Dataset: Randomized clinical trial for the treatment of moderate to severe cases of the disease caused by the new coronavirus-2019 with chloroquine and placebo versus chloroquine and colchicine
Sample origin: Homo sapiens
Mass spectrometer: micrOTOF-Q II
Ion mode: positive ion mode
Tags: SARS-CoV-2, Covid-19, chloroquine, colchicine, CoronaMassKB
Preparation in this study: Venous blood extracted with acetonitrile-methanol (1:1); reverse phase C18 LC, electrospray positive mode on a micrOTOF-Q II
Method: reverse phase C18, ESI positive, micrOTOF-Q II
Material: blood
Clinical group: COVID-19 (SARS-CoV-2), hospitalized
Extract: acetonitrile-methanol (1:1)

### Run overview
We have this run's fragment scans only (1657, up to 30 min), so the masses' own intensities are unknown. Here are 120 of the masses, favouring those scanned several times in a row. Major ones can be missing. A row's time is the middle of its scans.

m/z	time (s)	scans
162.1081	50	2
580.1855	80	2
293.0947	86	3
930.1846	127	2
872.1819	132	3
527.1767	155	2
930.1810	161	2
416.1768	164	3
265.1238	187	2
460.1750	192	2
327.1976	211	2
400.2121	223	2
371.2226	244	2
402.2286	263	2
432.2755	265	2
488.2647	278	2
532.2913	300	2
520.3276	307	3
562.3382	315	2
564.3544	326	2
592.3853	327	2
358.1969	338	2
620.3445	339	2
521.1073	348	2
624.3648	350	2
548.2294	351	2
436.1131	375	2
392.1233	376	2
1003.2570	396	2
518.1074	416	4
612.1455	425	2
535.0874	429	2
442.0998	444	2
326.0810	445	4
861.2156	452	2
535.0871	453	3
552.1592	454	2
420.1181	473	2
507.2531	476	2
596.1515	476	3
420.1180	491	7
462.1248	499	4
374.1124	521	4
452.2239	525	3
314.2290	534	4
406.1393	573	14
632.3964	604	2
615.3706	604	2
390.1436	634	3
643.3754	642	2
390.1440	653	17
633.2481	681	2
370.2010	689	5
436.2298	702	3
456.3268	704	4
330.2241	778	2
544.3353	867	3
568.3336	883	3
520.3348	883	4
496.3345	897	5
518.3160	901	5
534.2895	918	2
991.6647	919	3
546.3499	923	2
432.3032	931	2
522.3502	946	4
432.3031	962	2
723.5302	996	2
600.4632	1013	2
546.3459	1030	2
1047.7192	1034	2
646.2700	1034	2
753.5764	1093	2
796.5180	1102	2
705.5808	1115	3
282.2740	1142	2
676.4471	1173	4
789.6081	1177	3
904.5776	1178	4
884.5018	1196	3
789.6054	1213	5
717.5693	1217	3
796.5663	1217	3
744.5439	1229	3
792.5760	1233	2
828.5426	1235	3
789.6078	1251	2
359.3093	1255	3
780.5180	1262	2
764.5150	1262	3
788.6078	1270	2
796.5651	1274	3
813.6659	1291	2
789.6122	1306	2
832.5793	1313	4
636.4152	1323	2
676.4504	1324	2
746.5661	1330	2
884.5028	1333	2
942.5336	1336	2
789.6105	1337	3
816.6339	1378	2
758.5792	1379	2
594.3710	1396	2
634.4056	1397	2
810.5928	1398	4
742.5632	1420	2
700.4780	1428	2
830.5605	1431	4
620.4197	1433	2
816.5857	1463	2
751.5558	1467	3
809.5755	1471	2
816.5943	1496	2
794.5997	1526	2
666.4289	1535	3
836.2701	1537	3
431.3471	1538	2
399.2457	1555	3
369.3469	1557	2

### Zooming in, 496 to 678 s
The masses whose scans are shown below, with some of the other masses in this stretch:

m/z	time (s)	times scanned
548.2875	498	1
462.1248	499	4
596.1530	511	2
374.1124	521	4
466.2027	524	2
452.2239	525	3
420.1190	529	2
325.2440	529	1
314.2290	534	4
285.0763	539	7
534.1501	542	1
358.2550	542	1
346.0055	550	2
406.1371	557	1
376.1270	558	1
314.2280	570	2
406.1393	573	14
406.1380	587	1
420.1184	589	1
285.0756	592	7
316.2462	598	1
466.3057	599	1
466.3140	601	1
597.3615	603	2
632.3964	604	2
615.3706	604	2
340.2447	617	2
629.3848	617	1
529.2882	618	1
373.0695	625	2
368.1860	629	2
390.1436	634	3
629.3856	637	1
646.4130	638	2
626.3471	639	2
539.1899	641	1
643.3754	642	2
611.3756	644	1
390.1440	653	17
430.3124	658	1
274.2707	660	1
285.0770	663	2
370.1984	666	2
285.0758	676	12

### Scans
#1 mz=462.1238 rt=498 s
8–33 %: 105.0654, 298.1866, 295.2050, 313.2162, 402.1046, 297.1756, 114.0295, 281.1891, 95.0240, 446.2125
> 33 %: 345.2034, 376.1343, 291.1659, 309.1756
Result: Mass differences fit C2H4O2 to 402.1046. Formula: undetermined. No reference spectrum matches.

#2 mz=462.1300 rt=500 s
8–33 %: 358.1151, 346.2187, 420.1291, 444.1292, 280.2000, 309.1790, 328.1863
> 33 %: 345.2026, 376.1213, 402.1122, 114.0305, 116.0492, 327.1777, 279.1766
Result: Mass differences fit C2H4O2 to 402.1122. Fragments with one fitting formula: 116.0492 C8H6N+. Formula: undetermined. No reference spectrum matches.

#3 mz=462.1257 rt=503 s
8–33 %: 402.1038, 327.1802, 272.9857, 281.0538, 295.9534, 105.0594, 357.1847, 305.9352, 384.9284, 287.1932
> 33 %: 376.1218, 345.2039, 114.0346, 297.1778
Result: Mass differences fit C2H4O2 to 402.1038. Formula: undetermined. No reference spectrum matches.

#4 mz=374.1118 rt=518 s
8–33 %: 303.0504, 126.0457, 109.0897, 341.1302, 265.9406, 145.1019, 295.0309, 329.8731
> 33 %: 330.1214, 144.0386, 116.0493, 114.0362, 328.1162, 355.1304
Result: Mass differences fit CO2 to 330.1214. Fragments with one fitting formula: 116.0493 C8H6N+. Formula: undetermined. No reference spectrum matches.

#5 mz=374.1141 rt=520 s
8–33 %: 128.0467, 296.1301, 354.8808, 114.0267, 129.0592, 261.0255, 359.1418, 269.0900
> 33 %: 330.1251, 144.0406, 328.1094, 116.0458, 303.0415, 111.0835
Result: Mass differences fit CO2 to 330.1251, CH2O2 to 328.1094. Formula: undetermined. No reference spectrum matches.

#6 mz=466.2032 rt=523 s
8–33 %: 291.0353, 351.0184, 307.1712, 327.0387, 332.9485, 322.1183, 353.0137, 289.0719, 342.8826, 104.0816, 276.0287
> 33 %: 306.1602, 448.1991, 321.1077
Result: Fragments with one fitting formula: 104.0816 C3H10N3O+. Formula: undetermined. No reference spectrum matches.

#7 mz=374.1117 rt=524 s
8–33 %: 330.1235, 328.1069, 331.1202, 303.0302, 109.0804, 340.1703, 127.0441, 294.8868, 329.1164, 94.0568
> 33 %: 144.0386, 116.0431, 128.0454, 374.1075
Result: Mass differences fit CO2 to 330.1235, CH2O2 to 328.1069. Ranked ion formulas (unconfirmed): C16H19F3N3O2S+ 0.27. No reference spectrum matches.

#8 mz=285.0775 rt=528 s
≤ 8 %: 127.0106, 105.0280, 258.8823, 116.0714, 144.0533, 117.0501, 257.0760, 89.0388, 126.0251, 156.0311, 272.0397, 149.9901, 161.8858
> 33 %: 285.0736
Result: Fragments with one fitting formula: 116.0714 C5H10NO2+, 89.0388 C7H5+. Formula: undetermined. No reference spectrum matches.

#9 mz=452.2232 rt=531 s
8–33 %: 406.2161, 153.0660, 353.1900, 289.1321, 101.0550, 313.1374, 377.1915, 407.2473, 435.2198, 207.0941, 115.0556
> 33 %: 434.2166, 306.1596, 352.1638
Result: Mass differences fit CH2O2 to 406.2161, C2H5NO2 to 377.1915. Formula: undetermined. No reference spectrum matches.

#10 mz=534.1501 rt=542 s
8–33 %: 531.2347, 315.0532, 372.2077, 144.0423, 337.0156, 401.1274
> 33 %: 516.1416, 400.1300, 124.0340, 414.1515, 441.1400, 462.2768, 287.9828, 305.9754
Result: Mass differences fit H2O to 516.1416. Ranked ion formulas (unconfirmed): C27H29NNaO7S+ 0.15. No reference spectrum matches.

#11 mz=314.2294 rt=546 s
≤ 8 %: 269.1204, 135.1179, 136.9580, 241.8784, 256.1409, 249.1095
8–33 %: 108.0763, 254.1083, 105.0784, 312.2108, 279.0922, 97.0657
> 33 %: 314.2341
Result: Fragments with one fitting formula: 135.1179 C10H15+, 97.0657 C6H9O+. Formula: undetermined. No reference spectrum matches.

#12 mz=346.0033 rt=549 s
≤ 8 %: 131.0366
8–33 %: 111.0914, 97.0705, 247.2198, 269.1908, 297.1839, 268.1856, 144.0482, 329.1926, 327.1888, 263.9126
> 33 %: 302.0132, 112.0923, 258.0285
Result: Mass differences fit CO2 to 302.0132. Fragments with one fitting formula: 111.0914 C6H11N2+. Formula: undetermined. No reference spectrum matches.

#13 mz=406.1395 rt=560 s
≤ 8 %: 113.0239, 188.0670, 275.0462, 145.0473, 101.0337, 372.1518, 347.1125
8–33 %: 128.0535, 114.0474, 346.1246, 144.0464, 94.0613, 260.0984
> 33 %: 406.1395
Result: Mass differences fit H2S to 372.1518. Fragments with one fitting formula: 113.0239 C5H5O3+. Formula: undetermined. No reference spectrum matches.

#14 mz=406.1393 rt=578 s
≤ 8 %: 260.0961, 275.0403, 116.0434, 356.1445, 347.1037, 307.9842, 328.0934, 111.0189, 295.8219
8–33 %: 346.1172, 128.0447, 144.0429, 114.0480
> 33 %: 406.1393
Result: Formula only (level 4): C20H18F3N3O3, [M+H]+.
Fragment ions:
- 406.1393 precursor
- 346.1172 C18H15F3N3O+ loss of C2H4O2
- 328.0934 C19H13F3NO+ loss of CH6N2O2
- 144.0429 C9H6NO+

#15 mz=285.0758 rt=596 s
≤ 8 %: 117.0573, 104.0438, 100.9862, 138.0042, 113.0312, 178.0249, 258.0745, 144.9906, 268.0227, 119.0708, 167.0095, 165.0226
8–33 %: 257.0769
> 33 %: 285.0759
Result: Best ion formula, uncertain: C16H14ClN2O+. This scan alone may not settle the call.

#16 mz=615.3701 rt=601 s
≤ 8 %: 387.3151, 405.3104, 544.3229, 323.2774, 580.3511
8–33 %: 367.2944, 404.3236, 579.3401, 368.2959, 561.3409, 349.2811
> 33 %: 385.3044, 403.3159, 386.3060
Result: Best ion formula, uncertain: C32H55O11+.

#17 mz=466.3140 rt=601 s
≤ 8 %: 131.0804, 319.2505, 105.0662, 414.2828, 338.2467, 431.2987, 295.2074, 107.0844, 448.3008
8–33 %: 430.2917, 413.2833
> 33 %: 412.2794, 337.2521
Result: [M+H]+ of C26H43NO6; best candidate, uncertain: glycocholic acid, CC(CCC(=O)NCC(=O)O)C1CCC2C3C(O)CC4CC(O)CCC4(C)C3CC(O)C12C. (p = 0.55).
Chance of each structure for C26H43NO6 [M+H]+:
- glycocholic acid, CC(CCC(=O)NCC(=O)O)C1CCC2C3C(O)CC4CC(O)CCC4(C)C3CC(O)C12C, p=0.55
- CC(CCC(=O)NCC(=O)O)C1CCC2C3(O)CCC4CC(O)CCC4(C)C3CC(O)C12C, p=0.12
- not listed, p=0.33
Fragment ions:
- 448.3008 C26H42NO5+ loss of H2O
- 430.2917 C26H40NO4+ loss of 2 H2O
- 414.2828 C22H40NO6+ loss of C4H4
- 338.2467 C23H32NO+
- 337.2521 C24H33O+
- 107.0844 C8H11+

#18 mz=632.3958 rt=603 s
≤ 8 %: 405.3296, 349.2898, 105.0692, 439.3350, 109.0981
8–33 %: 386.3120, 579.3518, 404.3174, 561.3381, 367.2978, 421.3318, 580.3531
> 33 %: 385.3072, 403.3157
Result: Ion formula C32H58NO11+; adduct and structure open. Another ion of the same compound would help confirm this.

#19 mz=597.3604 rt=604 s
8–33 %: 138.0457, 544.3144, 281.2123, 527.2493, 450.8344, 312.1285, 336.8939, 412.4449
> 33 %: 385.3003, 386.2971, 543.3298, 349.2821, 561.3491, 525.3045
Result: Best ion formula, uncertain: C32H53O10+. This scan alone may not settle the call. Much of the strong signal is not assigned to this ion.

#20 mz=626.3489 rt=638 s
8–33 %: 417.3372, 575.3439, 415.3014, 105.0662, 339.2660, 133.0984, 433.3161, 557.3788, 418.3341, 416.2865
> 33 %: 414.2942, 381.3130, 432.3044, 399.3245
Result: Best ion formula, uncertain: C32H52NO11+. (p = 0.81).
Fragment ions:
- 433.3161 C23H45O7+
- 418.3341 C26H44NO3+
- 417.3372 C27H45O3+
- 399.3245 C27H43O2+
- 381.3130 C27H41O+
- 339.2660 C24H35O+

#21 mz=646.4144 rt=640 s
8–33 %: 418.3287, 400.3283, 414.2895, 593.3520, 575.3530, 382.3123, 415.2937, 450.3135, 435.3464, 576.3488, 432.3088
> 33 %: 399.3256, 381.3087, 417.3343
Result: Best ion formula, uncertain: C33H60NO11+.

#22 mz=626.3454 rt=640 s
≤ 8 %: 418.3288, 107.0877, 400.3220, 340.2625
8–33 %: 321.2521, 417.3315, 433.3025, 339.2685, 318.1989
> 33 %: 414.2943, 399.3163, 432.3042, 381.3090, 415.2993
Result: Likely formula C32H51NO11 ([M+H]+, ion C32H52NO11+). This scan alone may not settle the call. (p = 0.75).
Chance of each structure for C32H51NO11 [M+H]+:
- Glycochenodeoxycholic acid 3-glucuronide, CC(CCC(=O)NCC(=O)O)C1CCC2C3C(O)CC4CC(OC5OC(C(=O)O)C(O)C(O)C5O)CCC4(C)C3CCC12C, p=0.26
- not listed, p=0.74
Fragment ions:
- 418.3288 C26H44NO3+
- 417.3315 C27H45O3+
- 340.2625 C23H34NO+
- 339.2685 C24H35O+

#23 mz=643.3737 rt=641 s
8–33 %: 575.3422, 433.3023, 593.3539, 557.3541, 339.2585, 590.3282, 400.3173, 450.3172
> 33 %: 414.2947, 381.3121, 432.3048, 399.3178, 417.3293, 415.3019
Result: Comes out with scan 22, and the two masses fit one molecule, C32H51NO11, as [M+H]+ there and [M+NH4]+ here. That would make the ion C32H55N2O11+.
Chance of each structure for C32H51NO11 [M+NH4]+:
- Glycochenodeoxycholic acid 3-glucuronide, CC(CCC(=O)NCC(=O)O)C1CCC2C3C(O)CC4CC(OC5OC(C(=O)O)C(O)C(O)C5O)CCC4(C)C3CCC12C, p=0.24
- not listed, p=0.76
Fragment ions:
- 590.3282 C32H48NO9+ loss of 2 H2O + NH3
- 575.3422 C29H51O11+ loss of C3H4N2
- 433.3023 C25H41N2O4+
- 400.3173 C26H42NO2+
- 399.3178 C22H43N2O4+

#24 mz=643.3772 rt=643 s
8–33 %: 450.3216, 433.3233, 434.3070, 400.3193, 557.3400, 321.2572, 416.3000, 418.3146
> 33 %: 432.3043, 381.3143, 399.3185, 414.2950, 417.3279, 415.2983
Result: Elutes with scan 22, and the two masses fit one molecule, C32H51NO11, as [M+H]+ there and [M+NH4]+ here. That would make the ion C32H55N2O11+.
Fragment ions:
- 557.3400 C28H49N2O9+ loss of C4H6O2
- 450.3216 C26H44NO5+
- 418.3146 C22H44NO6+
- 399.3185 C22H43N2O4+
- 381.3143 C27H41O+
- 321.2572 C24H33+

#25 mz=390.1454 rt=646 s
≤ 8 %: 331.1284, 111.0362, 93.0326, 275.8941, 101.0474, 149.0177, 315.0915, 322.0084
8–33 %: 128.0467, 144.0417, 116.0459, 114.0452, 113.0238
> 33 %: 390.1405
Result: Fragments with one fitting formula: 113.0238 C5H5O3+. Formula: undetermined. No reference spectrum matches.

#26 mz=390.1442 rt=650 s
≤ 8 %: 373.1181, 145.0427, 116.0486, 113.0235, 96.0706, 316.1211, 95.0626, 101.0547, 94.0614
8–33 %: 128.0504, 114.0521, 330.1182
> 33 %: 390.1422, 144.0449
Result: Mass differences fit NH3 to 373.1181. Fragments with one fitting formula: 113.0235 C5H5O3+. Formula: undetermined. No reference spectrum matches.

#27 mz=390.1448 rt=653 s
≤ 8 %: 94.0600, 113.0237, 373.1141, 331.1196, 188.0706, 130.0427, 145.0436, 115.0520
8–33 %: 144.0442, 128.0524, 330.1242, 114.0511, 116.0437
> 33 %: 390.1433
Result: Mass differences fit C2H4O2 to 330.1242. Fragments with one fitting formula: 113.0237 C5H5O3+. Formula: undetermined. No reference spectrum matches.

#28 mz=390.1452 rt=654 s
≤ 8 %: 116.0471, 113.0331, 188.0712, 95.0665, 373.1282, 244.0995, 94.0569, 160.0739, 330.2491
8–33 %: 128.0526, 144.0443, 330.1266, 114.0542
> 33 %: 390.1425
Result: Best ion formula, uncertain: C19H24N3O4S+. (p = 0.57).
Chance of each structure for C19H23N3O4S [M+H]+:
- COC(=O)C1NC(CNC(=O)c2c(-c3ccccc3)noc2C)SC1(C)C (in silico), p=0.11
- COC(=O)C(Cc1c[nH]c2ccccc12)NC(=O)C1CSC(C)(C)N1C=O, p=0.05
- not listed, p=0.84
Fragment ions:
- 390.1425 precursor
- 330.1266 C17H20N3O2S+ loss of C2H4O2
- 244.0995 C11H18NO3S+
- 188.0712 C11H10NO2+
- 160.0739 C10H10NO+
- 144.0443 C9H6NO+
- 128.0526 C6H10NS+
- 114.0542 C5H8NO2+
- 113.0331 C4H5N2O2+

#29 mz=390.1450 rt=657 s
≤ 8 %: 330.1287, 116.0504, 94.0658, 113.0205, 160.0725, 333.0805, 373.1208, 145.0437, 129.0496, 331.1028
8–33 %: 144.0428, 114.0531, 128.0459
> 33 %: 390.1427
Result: Mass differences fit NH3 to 373.1208. Fragments with one fitting formula: 94.0658 C6H8N+. Formula: undetermined. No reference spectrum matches.

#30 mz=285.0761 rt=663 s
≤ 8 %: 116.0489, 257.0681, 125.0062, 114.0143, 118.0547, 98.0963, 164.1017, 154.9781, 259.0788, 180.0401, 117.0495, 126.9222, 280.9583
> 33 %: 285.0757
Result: Fragments with one fitting formula: 98.0963 C6H12N+. Formula: undetermined. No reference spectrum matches.

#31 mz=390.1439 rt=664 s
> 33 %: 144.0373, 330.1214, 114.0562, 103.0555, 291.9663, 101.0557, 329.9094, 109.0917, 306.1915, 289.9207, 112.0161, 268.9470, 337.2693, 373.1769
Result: Mass differences fit C2H4O2 to 330.1214. Fragments with one fitting formula: 114.0562 C5H8NO2+. Formula: undetermined. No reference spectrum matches.

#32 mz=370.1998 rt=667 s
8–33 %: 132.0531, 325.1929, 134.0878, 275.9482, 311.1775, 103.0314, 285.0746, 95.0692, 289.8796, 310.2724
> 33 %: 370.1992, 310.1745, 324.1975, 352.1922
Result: Best ion formula, uncertain: C22H28NO4+. Much of the strong signal is not assigned to this ion.

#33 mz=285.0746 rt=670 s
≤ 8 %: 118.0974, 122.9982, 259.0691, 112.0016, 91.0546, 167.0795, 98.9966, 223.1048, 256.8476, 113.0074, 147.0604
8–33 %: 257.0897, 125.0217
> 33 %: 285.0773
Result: Fragments with one fitting formula: 112.0016 C4H2NO3+, 91.0546 C7H7+. Commonly read as 91.0546 (benzyl or tropylium), though other structures fit. Formula: undetermined. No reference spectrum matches.

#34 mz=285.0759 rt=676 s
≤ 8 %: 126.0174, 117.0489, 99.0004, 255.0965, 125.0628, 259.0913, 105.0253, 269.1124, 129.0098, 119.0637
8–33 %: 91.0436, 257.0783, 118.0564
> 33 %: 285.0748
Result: Formula: undetermined. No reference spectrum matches.

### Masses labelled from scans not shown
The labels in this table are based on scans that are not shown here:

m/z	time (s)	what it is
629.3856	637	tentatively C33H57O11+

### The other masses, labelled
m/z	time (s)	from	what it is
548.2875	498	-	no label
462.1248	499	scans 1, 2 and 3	no label
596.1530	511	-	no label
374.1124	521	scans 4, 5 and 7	no label
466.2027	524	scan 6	no label
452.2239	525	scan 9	no label
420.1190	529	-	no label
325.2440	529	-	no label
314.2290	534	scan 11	no label
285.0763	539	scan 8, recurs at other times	no label (perhaps background, or a peak's tail)
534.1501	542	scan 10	no label
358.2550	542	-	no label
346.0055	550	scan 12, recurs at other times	no label (perhaps background, or a peak's tail)
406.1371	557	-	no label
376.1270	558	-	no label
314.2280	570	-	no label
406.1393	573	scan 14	probably C20H18F3N3O3 [M+H]+
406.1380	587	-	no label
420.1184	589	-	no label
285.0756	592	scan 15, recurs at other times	tentatively C16H14ClN2O+ (perhaps background, or a peak's tail)
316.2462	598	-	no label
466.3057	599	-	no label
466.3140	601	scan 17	tentatively glycocholic acid, C26H43NO6 [M+H]+
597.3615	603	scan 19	tentatively C32H53O10+ (the spectrum may be mixed)
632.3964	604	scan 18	probably C32H58NO11+
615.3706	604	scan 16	tentatively C32H55O11+
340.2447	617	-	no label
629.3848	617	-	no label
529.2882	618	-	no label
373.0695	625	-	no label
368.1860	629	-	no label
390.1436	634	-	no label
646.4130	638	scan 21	tentatively C33H60NO11+
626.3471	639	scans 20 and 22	probably C32H51NO11 [M+H]+
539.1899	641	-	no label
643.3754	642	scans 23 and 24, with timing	probably [M+NH4]+ of the molecule that gives 626.3471 (C32H51NO11)
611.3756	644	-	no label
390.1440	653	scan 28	tentatively C19H24N3O4S+
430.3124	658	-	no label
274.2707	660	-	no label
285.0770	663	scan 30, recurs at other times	no label (perhaps background, or a peak's tail)
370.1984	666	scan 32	tentatively C22H28NO4+ (the spectrum may be mixed)
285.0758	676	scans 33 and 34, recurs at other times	no label (perhaps background, or a peak's tail)

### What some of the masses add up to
- At 639 s, 2 masses probably come from one molecule, C32H51NO11: 626.3471 [M+H]+ and 643.3754 [M+NH4]+.